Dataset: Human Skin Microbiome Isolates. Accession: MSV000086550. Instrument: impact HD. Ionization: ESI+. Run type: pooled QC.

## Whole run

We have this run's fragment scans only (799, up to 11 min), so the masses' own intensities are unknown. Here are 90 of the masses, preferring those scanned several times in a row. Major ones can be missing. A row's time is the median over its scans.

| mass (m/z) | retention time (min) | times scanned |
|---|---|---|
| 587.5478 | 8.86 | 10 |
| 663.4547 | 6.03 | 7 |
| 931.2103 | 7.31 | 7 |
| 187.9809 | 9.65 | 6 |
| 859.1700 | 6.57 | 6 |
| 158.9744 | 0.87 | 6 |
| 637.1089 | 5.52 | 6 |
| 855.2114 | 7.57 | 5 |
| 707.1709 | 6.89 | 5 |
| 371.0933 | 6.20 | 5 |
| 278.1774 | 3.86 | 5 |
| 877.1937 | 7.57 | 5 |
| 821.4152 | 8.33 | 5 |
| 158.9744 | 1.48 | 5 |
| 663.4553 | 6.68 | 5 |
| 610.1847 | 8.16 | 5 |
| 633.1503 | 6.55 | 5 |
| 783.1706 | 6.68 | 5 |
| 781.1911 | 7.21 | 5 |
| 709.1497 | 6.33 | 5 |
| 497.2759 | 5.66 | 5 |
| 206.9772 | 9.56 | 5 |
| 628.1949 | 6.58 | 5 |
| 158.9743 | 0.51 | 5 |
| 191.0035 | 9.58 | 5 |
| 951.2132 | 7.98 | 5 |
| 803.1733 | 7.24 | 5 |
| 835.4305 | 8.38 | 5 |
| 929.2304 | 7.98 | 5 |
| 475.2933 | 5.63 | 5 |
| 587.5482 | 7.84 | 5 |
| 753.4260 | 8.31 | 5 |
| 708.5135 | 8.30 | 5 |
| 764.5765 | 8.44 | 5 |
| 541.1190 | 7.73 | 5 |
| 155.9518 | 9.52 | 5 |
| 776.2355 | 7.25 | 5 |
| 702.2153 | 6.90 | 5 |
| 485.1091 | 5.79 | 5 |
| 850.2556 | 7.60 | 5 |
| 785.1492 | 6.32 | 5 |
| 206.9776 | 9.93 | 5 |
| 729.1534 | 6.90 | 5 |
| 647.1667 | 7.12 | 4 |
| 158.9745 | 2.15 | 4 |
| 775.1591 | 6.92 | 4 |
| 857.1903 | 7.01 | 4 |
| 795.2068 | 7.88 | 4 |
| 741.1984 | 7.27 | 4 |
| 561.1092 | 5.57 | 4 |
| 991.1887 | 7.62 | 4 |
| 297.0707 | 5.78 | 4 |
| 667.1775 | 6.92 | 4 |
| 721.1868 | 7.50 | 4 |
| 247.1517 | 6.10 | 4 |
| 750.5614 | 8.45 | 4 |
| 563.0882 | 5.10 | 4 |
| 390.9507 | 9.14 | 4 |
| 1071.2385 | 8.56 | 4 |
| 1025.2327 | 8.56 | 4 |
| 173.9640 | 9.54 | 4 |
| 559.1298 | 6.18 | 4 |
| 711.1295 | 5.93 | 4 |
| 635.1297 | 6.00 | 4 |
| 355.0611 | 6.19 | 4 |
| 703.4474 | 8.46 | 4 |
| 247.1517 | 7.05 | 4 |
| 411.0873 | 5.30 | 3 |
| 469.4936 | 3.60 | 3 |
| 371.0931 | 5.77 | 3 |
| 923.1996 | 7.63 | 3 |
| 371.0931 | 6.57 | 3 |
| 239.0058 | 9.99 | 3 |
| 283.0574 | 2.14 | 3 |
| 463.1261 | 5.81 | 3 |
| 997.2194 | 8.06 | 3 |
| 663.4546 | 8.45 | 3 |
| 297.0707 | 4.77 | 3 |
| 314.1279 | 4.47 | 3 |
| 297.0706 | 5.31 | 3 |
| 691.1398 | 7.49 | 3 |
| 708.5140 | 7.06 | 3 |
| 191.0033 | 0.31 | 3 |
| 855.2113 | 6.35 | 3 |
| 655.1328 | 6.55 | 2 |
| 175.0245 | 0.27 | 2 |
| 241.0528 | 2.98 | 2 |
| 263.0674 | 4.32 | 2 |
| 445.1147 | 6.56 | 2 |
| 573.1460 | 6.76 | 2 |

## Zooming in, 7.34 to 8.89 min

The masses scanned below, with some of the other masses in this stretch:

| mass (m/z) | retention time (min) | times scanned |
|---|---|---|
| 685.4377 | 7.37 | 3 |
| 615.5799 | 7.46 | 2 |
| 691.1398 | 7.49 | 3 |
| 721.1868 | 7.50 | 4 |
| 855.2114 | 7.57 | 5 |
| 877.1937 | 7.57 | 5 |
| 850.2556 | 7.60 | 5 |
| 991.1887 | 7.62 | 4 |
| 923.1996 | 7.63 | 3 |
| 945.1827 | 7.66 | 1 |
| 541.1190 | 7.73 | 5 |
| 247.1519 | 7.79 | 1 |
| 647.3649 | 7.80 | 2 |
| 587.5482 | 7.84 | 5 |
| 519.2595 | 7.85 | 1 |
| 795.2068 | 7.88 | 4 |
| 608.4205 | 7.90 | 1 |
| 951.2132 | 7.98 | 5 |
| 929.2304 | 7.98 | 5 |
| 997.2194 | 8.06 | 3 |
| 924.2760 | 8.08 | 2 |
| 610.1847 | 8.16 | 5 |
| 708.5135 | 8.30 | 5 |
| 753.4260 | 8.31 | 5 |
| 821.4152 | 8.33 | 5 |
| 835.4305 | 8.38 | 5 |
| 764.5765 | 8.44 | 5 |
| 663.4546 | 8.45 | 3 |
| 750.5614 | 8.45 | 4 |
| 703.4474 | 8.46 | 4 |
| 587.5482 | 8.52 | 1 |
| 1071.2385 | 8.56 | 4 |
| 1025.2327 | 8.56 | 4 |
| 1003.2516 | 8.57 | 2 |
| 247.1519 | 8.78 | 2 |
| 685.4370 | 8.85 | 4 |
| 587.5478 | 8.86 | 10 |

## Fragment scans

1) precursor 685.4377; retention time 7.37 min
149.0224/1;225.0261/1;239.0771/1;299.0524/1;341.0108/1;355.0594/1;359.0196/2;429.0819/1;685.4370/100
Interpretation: Best ion formula, uncertain: C37H67O7P2+. A better scan would help confirm this.

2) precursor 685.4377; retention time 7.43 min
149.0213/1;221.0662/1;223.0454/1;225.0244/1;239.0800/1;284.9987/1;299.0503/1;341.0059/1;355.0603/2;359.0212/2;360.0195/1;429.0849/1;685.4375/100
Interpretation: Best ion formula, uncertain: C42H63NaO4P+. Another ion of the same compound would help confirm this.

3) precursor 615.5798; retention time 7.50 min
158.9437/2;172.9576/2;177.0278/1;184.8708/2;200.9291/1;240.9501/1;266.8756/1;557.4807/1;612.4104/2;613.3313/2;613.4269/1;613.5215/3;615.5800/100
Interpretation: Reads as inorganic or metal-containing ion.

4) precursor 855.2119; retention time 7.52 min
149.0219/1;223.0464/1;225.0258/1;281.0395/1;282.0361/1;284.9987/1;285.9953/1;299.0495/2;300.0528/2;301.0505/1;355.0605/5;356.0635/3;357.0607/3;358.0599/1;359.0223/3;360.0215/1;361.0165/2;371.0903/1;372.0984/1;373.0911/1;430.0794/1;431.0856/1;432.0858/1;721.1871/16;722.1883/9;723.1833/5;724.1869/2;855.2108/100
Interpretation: Best ion formula, uncertain: C42H40NaO18+. A better scan would help confirm this.
Peak assignments:
m/z 855.2108 precursor
m/z 721.1871 C38H34NaO13+
m/z 373.0911 C19H17O8+
m/z 361.0165 C14H10NaO10+
m/z 359.0223 C11H12NaO12+
m/z 357.0607 C18H13O8+
m/z 149.0219 C6H6NaO3+

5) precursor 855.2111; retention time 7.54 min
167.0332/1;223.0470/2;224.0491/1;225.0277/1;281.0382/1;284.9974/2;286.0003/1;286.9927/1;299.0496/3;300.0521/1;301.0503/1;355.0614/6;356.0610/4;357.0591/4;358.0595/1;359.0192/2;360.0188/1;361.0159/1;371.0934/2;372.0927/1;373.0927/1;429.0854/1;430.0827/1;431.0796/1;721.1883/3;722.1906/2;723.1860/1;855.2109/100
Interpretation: Best ion formula, uncertain: C42H40NaO18+. A better scan would help confirm this.
Peak assignments:
m/z 855.2109 precursor
m/z 721.1883 C38H34NaO13+
m/z 431.0796 C15H20NaO13+
m/z 429.0854 C12H22NaO15+
m/z 373.0927 C19H17O8+
m/z 361.0159 C14H10NaO10+
m/z 357.0591 C16H14NaO8+
m/z 167.0332 C8H7O4+

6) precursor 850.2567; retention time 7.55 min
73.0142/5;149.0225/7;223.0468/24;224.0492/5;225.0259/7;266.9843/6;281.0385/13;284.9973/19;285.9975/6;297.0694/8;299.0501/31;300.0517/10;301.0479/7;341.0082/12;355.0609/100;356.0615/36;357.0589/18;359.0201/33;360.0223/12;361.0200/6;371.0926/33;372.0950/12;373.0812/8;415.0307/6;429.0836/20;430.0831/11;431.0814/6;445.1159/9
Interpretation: Best ion formula, uncertain: C42H44NO18+. Another ion of the same compound would help confirm this.
Peak assignments:
m/z 431.0814 C17H19O13+
m/z 430.0831 C13H20NO15+
m/z 429.0836 C24H15NO7+•
m/z 415.0307 C19H11O11+
m/z 371.0926 C23H15O5+
m/z 361.0200 C16H9O10+
m/z 223.0468 C10H9NO5+•
m/z 149.0225 C8H5O3+

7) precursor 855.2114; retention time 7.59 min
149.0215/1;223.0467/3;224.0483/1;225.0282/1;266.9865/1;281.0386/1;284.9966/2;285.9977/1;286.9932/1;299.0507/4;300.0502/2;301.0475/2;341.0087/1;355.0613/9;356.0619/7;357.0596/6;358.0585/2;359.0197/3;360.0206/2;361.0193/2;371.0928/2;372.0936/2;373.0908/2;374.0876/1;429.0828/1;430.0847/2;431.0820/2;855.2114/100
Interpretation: Best ion formula, uncertain: C42H40NaO18+. A better scan would help confirm this.
Peak assignments:
m/z 855.2114 precursor
m/z 429.0828 C21H17O10+
m/z 373.0908 C19H17O8+
m/z 361.0193 C16H9O10+
m/z 357.0596 C18H13O8+
m/z 301.0475 C17H10NaO4+
m/z 149.0215 C6H6NaO3+

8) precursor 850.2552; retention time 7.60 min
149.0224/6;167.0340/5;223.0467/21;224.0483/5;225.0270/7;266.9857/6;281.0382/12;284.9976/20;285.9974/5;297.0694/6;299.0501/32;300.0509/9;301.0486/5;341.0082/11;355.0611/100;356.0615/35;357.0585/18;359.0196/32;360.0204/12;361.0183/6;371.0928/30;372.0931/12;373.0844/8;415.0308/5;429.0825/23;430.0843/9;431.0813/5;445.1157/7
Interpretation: Best ion formula, uncertain: C42H44NO18+. Another ion of the same compound would help confirm this.
Peak assignments:
m/z 431.0813 C17H19O13+
m/z 429.0825 C21H17O10+
m/z 415.0308 C19H11O11+
m/z 372.0931 C15H18NO10+
m/z 361.0183 C16H9O10+
m/z 223.0467 C10H9NO5+•
m/z 167.0340 C8H7O4+
m/z 149.0224 C8H5O3+

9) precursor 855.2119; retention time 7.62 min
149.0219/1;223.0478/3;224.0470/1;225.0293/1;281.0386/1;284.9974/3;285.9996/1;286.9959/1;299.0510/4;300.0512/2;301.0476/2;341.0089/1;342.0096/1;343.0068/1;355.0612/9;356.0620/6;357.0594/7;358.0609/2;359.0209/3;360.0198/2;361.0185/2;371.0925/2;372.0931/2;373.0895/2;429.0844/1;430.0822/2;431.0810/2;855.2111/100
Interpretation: Best ion formula, uncertain: C42H40NaO18+. A better scan would help confirm this.
Peak assignments:
m/z 855.2111 precursor
m/z 429.0844 C12H22NaO15+
m/z 373.0895 C17H18NaO8+
m/z 371.0925 C23H15O5+
m/z 361.0185 C16H9O10+
m/z 359.0209 C11H12NaO12+
m/z 357.0594 C18H13O8+
m/z 343.0068 C14H8NaO9+
m/z 301.0476 C17H10NaO4+
m/z 224.0470 C14H8O3+•
m/z 149.0219 C6H6NaO3+

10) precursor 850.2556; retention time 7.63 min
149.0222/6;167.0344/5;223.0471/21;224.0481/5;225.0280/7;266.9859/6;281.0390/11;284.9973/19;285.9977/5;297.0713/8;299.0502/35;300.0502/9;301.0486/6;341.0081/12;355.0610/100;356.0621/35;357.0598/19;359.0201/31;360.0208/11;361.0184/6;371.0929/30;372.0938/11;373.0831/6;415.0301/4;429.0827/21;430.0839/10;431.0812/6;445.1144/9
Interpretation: Best ion formula, uncertain: C42H44NO18+. Another ion of the same compound would help confirm this.
Peak assignments:
m/z 445.1144 C22H21O10+
m/z 431.0812 C17H19O13+
m/z 429.0827 C21H17O10+
m/z 415.0301 C19H11O11+
m/z 361.0184 C16H9O10+
m/z 357.0598 C18H13O8+
m/z 300.0502 C15H10NO6+
m/z 223.0471 C10H9NO5+•
m/z 167.0344 C8H7O4+

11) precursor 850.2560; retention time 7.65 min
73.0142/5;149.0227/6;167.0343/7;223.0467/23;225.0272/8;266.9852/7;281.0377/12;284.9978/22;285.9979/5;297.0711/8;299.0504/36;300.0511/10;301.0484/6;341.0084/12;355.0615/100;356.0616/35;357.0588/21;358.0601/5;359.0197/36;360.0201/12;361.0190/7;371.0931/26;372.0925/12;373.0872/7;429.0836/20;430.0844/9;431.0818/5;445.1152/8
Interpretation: Best ion formula, uncertain: C42H44NO18+. Another ion of the same compound would help confirm this.

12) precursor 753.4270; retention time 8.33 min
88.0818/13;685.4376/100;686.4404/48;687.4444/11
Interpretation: Candidate ion formulas, none certain: C40H67O9P2+ 0.15.

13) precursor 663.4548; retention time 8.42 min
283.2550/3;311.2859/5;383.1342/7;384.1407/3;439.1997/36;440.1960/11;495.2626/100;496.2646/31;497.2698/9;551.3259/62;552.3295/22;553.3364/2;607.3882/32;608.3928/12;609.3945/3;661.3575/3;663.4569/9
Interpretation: The ion is C42H64O4P+. A better scan would help confirm this.

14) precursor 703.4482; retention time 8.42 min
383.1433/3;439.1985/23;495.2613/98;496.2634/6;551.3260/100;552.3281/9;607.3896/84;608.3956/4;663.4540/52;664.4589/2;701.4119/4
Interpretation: Best ion formula, uncertain: C42H65NaO5P+.
Peak assignments:
m/z 663.4540 C42H64O4P+ (HNaO lost)
m/z 551.3260 C32H49NaO4P+

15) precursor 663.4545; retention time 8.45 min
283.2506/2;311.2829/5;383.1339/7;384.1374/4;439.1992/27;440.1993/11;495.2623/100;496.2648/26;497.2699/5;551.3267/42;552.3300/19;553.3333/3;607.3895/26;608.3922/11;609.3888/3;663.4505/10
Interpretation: The ion is C42H64O4P+. A better scan would help confirm this.

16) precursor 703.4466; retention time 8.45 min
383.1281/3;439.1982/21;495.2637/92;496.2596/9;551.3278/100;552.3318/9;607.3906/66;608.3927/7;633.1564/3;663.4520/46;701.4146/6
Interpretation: Best ion formula, uncertain: C42H65NaO5P+.
Peak assignments:
m/z 495.2637 C28H41NaO4P+

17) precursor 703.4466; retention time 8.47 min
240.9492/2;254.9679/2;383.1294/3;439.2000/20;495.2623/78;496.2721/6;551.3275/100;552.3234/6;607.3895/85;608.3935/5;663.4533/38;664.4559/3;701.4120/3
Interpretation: Best ion formula, uncertain: C42H65NaO5P+.
Peak assignments:
m/z 495.2623 C28H41NaO4P+
m/z 439.2000 C24H33NaO4P+

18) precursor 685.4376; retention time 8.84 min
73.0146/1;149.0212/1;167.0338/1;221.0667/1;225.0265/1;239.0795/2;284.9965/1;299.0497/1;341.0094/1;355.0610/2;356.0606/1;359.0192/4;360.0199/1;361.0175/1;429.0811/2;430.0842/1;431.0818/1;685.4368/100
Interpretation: Best ion formula, uncertain: C42H63NaO4P+. Another ion of the same compound would help confirm this.

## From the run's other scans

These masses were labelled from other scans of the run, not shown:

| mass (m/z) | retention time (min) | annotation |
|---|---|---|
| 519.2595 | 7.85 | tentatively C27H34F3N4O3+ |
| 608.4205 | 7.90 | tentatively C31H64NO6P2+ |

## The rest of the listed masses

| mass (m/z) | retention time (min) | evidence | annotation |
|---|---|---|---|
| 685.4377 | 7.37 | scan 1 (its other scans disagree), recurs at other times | tentatively C37H67O7P2+ (perhaps background, or a peak's tail) |
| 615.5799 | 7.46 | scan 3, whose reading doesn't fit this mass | no label |
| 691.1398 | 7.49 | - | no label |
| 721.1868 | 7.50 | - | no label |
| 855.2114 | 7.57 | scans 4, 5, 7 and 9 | tentatively C42H40NaO18+ |
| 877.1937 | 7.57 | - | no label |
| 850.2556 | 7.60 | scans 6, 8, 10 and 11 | tentatively C42H44NO18+ |
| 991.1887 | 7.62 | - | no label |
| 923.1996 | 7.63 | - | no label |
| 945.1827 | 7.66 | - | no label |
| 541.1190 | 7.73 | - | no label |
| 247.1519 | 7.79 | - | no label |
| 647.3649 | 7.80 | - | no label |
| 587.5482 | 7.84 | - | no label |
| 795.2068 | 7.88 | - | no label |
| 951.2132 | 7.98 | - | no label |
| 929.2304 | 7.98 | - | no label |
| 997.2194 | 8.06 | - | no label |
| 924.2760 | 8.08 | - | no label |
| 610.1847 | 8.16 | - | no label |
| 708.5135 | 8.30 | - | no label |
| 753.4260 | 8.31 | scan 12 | no label |
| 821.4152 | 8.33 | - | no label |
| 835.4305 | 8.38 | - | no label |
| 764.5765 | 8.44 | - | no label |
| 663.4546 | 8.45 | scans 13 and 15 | probably C42H64O4P+ |
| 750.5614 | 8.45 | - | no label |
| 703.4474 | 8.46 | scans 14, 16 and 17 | tentatively C42H65NaO5P+ |
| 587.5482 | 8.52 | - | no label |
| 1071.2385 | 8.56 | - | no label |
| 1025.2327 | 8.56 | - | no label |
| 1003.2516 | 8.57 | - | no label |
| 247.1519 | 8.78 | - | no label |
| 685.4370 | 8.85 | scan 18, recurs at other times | tentatively C42H63NaO4P+ (perhaps background, or a peak's tail) |
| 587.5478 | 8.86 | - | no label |